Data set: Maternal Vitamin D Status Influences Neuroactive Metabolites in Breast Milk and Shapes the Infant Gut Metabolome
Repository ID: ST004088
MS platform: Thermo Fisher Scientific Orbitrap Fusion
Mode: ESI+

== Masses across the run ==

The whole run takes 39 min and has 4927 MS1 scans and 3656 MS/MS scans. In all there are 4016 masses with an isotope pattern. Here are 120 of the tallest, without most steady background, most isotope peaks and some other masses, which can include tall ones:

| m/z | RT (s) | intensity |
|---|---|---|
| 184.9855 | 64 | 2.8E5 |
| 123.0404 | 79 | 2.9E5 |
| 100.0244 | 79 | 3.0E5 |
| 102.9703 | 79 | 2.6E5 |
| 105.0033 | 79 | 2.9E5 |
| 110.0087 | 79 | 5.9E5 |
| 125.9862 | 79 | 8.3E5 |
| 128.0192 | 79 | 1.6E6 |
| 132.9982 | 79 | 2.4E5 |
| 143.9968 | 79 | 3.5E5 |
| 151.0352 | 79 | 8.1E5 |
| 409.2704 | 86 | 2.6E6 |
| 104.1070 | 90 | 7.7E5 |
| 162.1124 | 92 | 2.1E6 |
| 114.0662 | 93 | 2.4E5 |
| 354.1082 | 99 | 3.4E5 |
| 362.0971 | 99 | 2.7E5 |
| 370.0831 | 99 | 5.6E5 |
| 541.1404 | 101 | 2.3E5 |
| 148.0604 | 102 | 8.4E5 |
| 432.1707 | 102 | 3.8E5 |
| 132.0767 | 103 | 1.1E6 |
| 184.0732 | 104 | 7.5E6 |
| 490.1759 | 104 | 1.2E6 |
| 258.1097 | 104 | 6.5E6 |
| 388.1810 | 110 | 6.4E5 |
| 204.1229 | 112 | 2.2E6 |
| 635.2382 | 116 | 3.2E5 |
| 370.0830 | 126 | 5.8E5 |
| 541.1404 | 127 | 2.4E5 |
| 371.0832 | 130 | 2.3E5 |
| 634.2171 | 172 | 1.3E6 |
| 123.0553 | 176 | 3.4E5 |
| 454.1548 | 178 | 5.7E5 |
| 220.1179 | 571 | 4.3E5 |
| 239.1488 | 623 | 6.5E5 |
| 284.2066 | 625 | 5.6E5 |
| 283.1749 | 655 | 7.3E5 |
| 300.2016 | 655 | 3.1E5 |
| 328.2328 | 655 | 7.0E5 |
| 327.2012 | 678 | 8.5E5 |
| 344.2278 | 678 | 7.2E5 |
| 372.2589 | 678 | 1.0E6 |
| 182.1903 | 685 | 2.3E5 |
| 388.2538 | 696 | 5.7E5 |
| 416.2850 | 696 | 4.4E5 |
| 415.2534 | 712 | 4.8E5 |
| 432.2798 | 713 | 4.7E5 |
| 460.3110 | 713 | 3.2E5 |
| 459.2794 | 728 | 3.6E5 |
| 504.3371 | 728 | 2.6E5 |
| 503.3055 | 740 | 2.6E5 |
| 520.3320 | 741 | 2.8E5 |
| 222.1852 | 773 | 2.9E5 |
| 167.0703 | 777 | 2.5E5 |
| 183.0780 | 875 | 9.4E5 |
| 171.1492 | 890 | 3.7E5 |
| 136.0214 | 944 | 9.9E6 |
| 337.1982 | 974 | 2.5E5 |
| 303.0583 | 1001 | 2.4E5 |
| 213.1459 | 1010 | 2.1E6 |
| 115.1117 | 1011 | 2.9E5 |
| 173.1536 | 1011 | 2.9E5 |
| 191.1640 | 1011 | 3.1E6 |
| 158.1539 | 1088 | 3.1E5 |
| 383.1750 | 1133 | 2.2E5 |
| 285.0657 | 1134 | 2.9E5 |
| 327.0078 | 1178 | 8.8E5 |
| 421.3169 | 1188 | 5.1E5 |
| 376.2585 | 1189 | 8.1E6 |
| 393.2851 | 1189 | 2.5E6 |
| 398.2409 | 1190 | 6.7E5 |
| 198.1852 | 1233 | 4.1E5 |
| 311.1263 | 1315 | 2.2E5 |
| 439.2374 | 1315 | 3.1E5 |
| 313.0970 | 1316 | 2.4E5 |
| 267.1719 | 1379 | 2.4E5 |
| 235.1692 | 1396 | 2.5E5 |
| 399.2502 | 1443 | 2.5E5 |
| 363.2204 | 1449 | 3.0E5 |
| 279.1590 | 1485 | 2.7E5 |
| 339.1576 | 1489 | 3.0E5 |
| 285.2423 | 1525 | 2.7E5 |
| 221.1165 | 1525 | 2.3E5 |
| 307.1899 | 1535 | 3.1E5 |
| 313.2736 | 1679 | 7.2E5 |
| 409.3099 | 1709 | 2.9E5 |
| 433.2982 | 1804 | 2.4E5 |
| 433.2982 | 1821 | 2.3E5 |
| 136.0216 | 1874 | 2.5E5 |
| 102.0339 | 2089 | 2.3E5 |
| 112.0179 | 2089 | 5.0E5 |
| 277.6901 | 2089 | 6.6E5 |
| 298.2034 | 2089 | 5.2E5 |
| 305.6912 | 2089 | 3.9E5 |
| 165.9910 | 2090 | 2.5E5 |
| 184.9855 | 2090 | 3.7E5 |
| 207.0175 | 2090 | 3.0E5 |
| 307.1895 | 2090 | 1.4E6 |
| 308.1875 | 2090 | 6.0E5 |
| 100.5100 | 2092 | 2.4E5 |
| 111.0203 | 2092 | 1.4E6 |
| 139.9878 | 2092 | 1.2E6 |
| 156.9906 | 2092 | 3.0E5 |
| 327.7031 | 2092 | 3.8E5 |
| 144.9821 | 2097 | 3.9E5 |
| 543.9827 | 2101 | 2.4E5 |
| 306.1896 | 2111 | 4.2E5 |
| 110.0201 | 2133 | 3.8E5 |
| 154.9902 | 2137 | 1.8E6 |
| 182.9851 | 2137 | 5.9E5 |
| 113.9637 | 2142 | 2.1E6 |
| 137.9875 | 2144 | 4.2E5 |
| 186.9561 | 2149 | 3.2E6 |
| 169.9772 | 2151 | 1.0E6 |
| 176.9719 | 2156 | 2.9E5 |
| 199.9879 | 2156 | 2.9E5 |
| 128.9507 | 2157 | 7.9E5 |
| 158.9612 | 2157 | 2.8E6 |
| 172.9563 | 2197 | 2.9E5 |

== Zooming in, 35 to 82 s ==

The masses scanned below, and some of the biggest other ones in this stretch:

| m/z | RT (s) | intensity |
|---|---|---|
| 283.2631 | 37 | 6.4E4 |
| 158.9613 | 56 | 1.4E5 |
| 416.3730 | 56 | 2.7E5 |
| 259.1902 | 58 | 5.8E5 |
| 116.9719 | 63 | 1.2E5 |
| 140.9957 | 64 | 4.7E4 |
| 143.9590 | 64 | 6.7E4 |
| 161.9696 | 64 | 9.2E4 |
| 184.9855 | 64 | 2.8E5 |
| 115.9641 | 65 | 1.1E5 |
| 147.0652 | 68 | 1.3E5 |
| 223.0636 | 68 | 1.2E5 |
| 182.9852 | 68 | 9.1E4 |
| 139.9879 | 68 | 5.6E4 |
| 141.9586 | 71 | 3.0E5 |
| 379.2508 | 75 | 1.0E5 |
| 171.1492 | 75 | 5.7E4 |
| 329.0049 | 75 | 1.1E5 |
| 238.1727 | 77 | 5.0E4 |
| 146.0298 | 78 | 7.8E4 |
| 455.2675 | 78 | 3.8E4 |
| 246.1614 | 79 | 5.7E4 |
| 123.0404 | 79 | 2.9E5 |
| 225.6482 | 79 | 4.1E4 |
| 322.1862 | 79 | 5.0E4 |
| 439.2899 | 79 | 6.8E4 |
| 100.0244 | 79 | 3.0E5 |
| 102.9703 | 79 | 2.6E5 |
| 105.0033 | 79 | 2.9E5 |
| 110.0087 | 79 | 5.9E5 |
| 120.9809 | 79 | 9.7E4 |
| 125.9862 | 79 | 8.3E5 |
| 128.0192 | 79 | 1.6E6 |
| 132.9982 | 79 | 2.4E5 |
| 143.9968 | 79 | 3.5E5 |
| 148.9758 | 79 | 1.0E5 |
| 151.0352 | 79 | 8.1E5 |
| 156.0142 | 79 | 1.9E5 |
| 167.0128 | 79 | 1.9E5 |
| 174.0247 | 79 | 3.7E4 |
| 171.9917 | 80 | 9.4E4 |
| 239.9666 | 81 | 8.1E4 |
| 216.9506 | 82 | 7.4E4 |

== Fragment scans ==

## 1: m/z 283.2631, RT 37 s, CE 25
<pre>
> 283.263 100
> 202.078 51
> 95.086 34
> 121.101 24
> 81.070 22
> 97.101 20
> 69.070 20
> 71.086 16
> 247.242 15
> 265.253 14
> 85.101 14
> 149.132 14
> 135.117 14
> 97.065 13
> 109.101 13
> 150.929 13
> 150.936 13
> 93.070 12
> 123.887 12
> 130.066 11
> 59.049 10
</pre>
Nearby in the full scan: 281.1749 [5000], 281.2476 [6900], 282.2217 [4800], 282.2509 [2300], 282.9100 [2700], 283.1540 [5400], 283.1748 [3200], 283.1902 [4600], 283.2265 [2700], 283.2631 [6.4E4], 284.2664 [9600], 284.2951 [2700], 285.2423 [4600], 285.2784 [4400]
Mass differences fit H2O to 265.253, 2 H2O to 247.242. C18H35O2+; most likely C18H34O2 as [M+H]+. No structure assigned. Estimated probability 0.99. Likely class: Fatty Acyls.

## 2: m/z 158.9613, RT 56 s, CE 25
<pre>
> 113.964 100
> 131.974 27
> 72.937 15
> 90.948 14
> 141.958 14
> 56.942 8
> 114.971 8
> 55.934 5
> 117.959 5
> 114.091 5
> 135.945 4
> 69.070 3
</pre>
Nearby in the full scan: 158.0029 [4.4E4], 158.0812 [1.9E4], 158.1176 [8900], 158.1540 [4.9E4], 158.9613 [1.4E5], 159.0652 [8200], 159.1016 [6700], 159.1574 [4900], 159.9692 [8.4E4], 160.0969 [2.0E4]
Likely salt cluster ion. Estimated probability 0.80.

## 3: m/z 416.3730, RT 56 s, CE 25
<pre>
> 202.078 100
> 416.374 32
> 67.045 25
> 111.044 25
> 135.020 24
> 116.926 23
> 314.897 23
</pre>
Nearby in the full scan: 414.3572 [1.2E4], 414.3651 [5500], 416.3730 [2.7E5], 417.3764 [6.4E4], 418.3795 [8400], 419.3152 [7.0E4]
Best ion formula, uncertain: C24H50NO4+.

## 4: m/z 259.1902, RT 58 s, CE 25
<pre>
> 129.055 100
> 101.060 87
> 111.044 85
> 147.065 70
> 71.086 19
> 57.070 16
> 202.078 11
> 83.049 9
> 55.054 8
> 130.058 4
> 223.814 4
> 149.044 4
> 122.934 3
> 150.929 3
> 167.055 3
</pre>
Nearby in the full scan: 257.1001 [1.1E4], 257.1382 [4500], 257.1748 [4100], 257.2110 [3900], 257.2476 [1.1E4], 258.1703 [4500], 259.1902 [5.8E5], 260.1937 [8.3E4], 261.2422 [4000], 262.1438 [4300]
Likely Mono(2-ethylhexyl) adipate, CCCCC(CC)COC(=O)CCCCC(=O)O or a close isomer (C14H26O4, [M+H]+). Estimated probability 0.83.
Chance of each structure for C14H26O4 [M+H]+: Mono(2-ethylhexyl) adipate, CCCCC(CC)COC(=O)CCCCC(=O)O (0.20); Diisobutyl adipate, CC(C)COC(=O)CCCCC(=O)OCC(C)C (0.04); none of these (0.76)

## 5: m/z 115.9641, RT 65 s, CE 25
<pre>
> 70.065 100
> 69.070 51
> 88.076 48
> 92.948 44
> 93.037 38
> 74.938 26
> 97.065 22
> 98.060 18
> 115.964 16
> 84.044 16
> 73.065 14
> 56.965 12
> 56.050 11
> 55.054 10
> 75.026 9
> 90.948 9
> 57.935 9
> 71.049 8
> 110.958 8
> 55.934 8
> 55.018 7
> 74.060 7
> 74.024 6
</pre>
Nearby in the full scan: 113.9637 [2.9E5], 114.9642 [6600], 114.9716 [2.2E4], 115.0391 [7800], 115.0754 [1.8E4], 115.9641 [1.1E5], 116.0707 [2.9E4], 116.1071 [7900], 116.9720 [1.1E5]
No confident formula. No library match.

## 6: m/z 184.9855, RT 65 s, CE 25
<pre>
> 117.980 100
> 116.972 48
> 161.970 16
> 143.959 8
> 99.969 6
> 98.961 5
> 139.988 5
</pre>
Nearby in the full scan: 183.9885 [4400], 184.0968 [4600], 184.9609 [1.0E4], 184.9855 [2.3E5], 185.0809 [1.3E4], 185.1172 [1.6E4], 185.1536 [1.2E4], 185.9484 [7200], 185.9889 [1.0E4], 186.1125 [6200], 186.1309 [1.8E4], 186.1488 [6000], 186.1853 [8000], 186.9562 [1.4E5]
Likely inorganic or metal-containing ion. Estimated probability 0.80.

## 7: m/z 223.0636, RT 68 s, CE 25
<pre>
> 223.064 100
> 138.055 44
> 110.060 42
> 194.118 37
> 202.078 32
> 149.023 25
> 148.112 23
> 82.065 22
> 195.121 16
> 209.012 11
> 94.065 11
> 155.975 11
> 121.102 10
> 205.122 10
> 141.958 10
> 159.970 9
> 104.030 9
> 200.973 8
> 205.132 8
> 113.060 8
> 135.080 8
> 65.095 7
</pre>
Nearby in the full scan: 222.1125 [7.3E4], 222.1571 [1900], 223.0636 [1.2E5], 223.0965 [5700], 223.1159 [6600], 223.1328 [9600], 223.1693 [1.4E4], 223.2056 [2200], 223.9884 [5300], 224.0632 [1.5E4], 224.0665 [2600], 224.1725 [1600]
Small ions: 135.080 C9H11O+, 113.060 C6H9O2+, 110.060 C6H8NO+, 94.065 C6H8N+, 82.065 C5H8N+. No confident formula. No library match.

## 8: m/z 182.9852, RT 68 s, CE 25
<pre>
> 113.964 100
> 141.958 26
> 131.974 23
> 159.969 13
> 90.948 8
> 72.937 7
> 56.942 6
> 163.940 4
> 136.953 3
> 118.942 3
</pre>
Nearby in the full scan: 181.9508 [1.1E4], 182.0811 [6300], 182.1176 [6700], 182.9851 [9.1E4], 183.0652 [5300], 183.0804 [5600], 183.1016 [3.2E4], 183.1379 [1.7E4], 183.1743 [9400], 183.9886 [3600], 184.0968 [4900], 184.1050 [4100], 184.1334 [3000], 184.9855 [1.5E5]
Likely inorganic or metal-containing ion. Estimated probability 0.80.

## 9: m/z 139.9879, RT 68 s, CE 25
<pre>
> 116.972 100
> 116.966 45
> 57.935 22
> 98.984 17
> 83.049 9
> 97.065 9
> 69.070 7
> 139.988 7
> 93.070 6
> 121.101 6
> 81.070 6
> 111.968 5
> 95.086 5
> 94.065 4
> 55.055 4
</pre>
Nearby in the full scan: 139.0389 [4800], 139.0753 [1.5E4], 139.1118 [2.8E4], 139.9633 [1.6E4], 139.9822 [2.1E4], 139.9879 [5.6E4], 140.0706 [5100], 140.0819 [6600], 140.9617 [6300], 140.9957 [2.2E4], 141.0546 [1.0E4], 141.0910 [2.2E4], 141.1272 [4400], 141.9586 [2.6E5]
Likely inorganic or metal-containing ion. Estimated probability 0.80.

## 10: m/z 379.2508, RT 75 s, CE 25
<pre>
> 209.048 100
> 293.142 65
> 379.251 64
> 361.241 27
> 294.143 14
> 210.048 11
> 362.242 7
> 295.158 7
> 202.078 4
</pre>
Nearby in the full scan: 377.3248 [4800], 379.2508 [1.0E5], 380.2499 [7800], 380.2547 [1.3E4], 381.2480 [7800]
Mass differences fit H2O to 361.241. Formula candidates: C19H39O5S+, score 0.91. The first would be C19H38O5S as [M+H]+. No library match.

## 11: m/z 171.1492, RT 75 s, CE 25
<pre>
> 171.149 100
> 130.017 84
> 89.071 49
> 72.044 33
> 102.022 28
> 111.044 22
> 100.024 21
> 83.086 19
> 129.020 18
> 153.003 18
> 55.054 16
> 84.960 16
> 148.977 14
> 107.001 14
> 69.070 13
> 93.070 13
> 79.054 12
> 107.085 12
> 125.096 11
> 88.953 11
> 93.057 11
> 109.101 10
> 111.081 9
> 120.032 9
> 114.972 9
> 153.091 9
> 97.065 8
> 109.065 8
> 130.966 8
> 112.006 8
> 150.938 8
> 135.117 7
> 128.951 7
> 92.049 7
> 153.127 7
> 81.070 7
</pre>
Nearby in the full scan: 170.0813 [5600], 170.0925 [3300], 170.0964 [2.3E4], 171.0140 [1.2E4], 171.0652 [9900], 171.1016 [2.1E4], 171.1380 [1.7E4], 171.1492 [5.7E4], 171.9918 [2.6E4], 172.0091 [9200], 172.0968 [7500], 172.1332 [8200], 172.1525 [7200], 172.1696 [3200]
Best ion formula, uncertain: C9H19N2O+. The call may need more than this one scan. The spectrum may be mixed.

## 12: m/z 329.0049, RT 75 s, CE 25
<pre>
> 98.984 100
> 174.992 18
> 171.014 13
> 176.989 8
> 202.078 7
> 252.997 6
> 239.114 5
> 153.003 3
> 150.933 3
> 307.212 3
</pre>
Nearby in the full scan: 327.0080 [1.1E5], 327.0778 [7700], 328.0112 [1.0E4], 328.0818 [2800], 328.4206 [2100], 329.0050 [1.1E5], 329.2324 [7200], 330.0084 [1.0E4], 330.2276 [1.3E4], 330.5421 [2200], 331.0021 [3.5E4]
Best ion formula, uncertain: C9H19Cl3O4P+. The selected precursor is its M+2 isotope peak. Estimated probability 0.77.

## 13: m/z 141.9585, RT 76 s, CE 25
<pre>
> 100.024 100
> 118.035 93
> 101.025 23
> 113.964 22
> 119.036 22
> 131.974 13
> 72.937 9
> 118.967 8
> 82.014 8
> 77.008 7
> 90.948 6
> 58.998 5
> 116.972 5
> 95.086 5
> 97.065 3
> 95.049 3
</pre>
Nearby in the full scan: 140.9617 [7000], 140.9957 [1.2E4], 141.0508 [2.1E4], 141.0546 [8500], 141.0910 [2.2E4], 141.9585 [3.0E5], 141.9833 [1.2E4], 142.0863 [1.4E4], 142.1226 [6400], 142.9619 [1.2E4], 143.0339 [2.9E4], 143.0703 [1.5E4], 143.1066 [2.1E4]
Likely inorganic or metal-containing ion. This scan alone may not settle the call. Estimated probability 0.78.

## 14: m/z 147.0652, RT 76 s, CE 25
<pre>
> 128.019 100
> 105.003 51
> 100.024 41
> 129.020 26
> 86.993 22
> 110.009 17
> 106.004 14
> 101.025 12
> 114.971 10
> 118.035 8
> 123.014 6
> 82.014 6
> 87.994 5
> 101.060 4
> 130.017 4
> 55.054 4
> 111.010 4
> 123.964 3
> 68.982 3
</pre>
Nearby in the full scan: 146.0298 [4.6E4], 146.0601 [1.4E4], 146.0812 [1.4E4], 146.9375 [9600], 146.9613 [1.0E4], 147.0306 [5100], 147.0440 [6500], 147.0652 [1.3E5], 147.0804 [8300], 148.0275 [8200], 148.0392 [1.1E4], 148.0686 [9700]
C6H11O4+; most likely C6H10O4 as [M+H]+. No structure assigned. Much of the strong signal is not assigned to this ion.

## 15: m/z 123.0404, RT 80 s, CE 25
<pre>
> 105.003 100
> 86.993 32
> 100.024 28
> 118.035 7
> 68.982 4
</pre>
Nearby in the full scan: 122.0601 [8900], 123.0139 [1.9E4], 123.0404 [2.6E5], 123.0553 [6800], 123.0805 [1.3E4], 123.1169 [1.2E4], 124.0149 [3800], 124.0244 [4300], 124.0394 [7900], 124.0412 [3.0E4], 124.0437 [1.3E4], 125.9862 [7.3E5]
Probably not a sample metabolite as such: magnesium adduct ion, MgC4H7N2O+. This scan alone may not settle the call. Estimated probability 0.83.

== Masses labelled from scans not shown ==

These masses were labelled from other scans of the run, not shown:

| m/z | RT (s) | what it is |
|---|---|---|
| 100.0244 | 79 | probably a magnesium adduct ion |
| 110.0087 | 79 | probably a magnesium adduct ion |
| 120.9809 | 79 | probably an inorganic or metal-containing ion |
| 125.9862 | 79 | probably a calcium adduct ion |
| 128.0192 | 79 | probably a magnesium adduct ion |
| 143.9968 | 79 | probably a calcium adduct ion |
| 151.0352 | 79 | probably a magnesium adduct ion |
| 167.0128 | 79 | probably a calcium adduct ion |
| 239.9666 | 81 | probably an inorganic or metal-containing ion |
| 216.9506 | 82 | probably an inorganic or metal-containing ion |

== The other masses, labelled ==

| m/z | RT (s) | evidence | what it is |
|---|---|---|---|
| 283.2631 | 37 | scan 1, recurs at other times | probably C18H34O2 [M+H]+ (perhaps background, or a peak's tail) |
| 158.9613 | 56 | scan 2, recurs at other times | probably a salt cluster ion (perhaps background, or a peak's tail) |
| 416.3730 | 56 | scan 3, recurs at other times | tentatively C24H50NO4+ (perhaps background, or a peak's tail) |
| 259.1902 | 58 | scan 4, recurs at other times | likely Mono(2-ethylhexyl) adipate or an isomer, C14H26O4 [M+H]+, usually a lab contaminant (perhaps background, or a peak's tail) |
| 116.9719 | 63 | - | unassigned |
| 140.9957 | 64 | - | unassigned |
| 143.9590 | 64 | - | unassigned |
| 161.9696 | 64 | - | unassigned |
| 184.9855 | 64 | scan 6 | probably an inorganic or metal-containing ion |
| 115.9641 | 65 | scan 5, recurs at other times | unassigned (perhaps background, or a peak's tail) |
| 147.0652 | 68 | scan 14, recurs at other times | probably C6H10O4 [M+H]+ (the spectrum may be mixed) (perhaps background, or a peak's tail) |
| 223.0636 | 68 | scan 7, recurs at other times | unassigned (perhaps background, or a peak's tail) |
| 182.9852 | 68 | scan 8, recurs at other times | probably an inorganic or metal-containing ion (perhaps background, or a peak's tail) |
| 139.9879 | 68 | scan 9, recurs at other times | probably an inorganic or metal-containing ion (perhaps background, or a peak's tail) |
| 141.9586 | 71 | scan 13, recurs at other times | probably an inorganic or metal-containing ion (perhaps background, or a peak's tail) |
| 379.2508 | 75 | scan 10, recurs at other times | unassigned (perhaps background, or a peak's tail) |
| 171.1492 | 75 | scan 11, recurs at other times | tentatively C9H19N2O+ (the spectrum may be mixed) (perhaps background, or a peak's tail) |
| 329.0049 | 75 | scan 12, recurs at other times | perhaps an isotope peak of C9H19Cl3O4P+ (perhaps background, or a peak's tail) |
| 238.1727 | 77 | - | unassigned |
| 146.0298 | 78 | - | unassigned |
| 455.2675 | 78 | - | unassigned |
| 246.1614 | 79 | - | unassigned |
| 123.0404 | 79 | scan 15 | probably a magnesium adduct ion |
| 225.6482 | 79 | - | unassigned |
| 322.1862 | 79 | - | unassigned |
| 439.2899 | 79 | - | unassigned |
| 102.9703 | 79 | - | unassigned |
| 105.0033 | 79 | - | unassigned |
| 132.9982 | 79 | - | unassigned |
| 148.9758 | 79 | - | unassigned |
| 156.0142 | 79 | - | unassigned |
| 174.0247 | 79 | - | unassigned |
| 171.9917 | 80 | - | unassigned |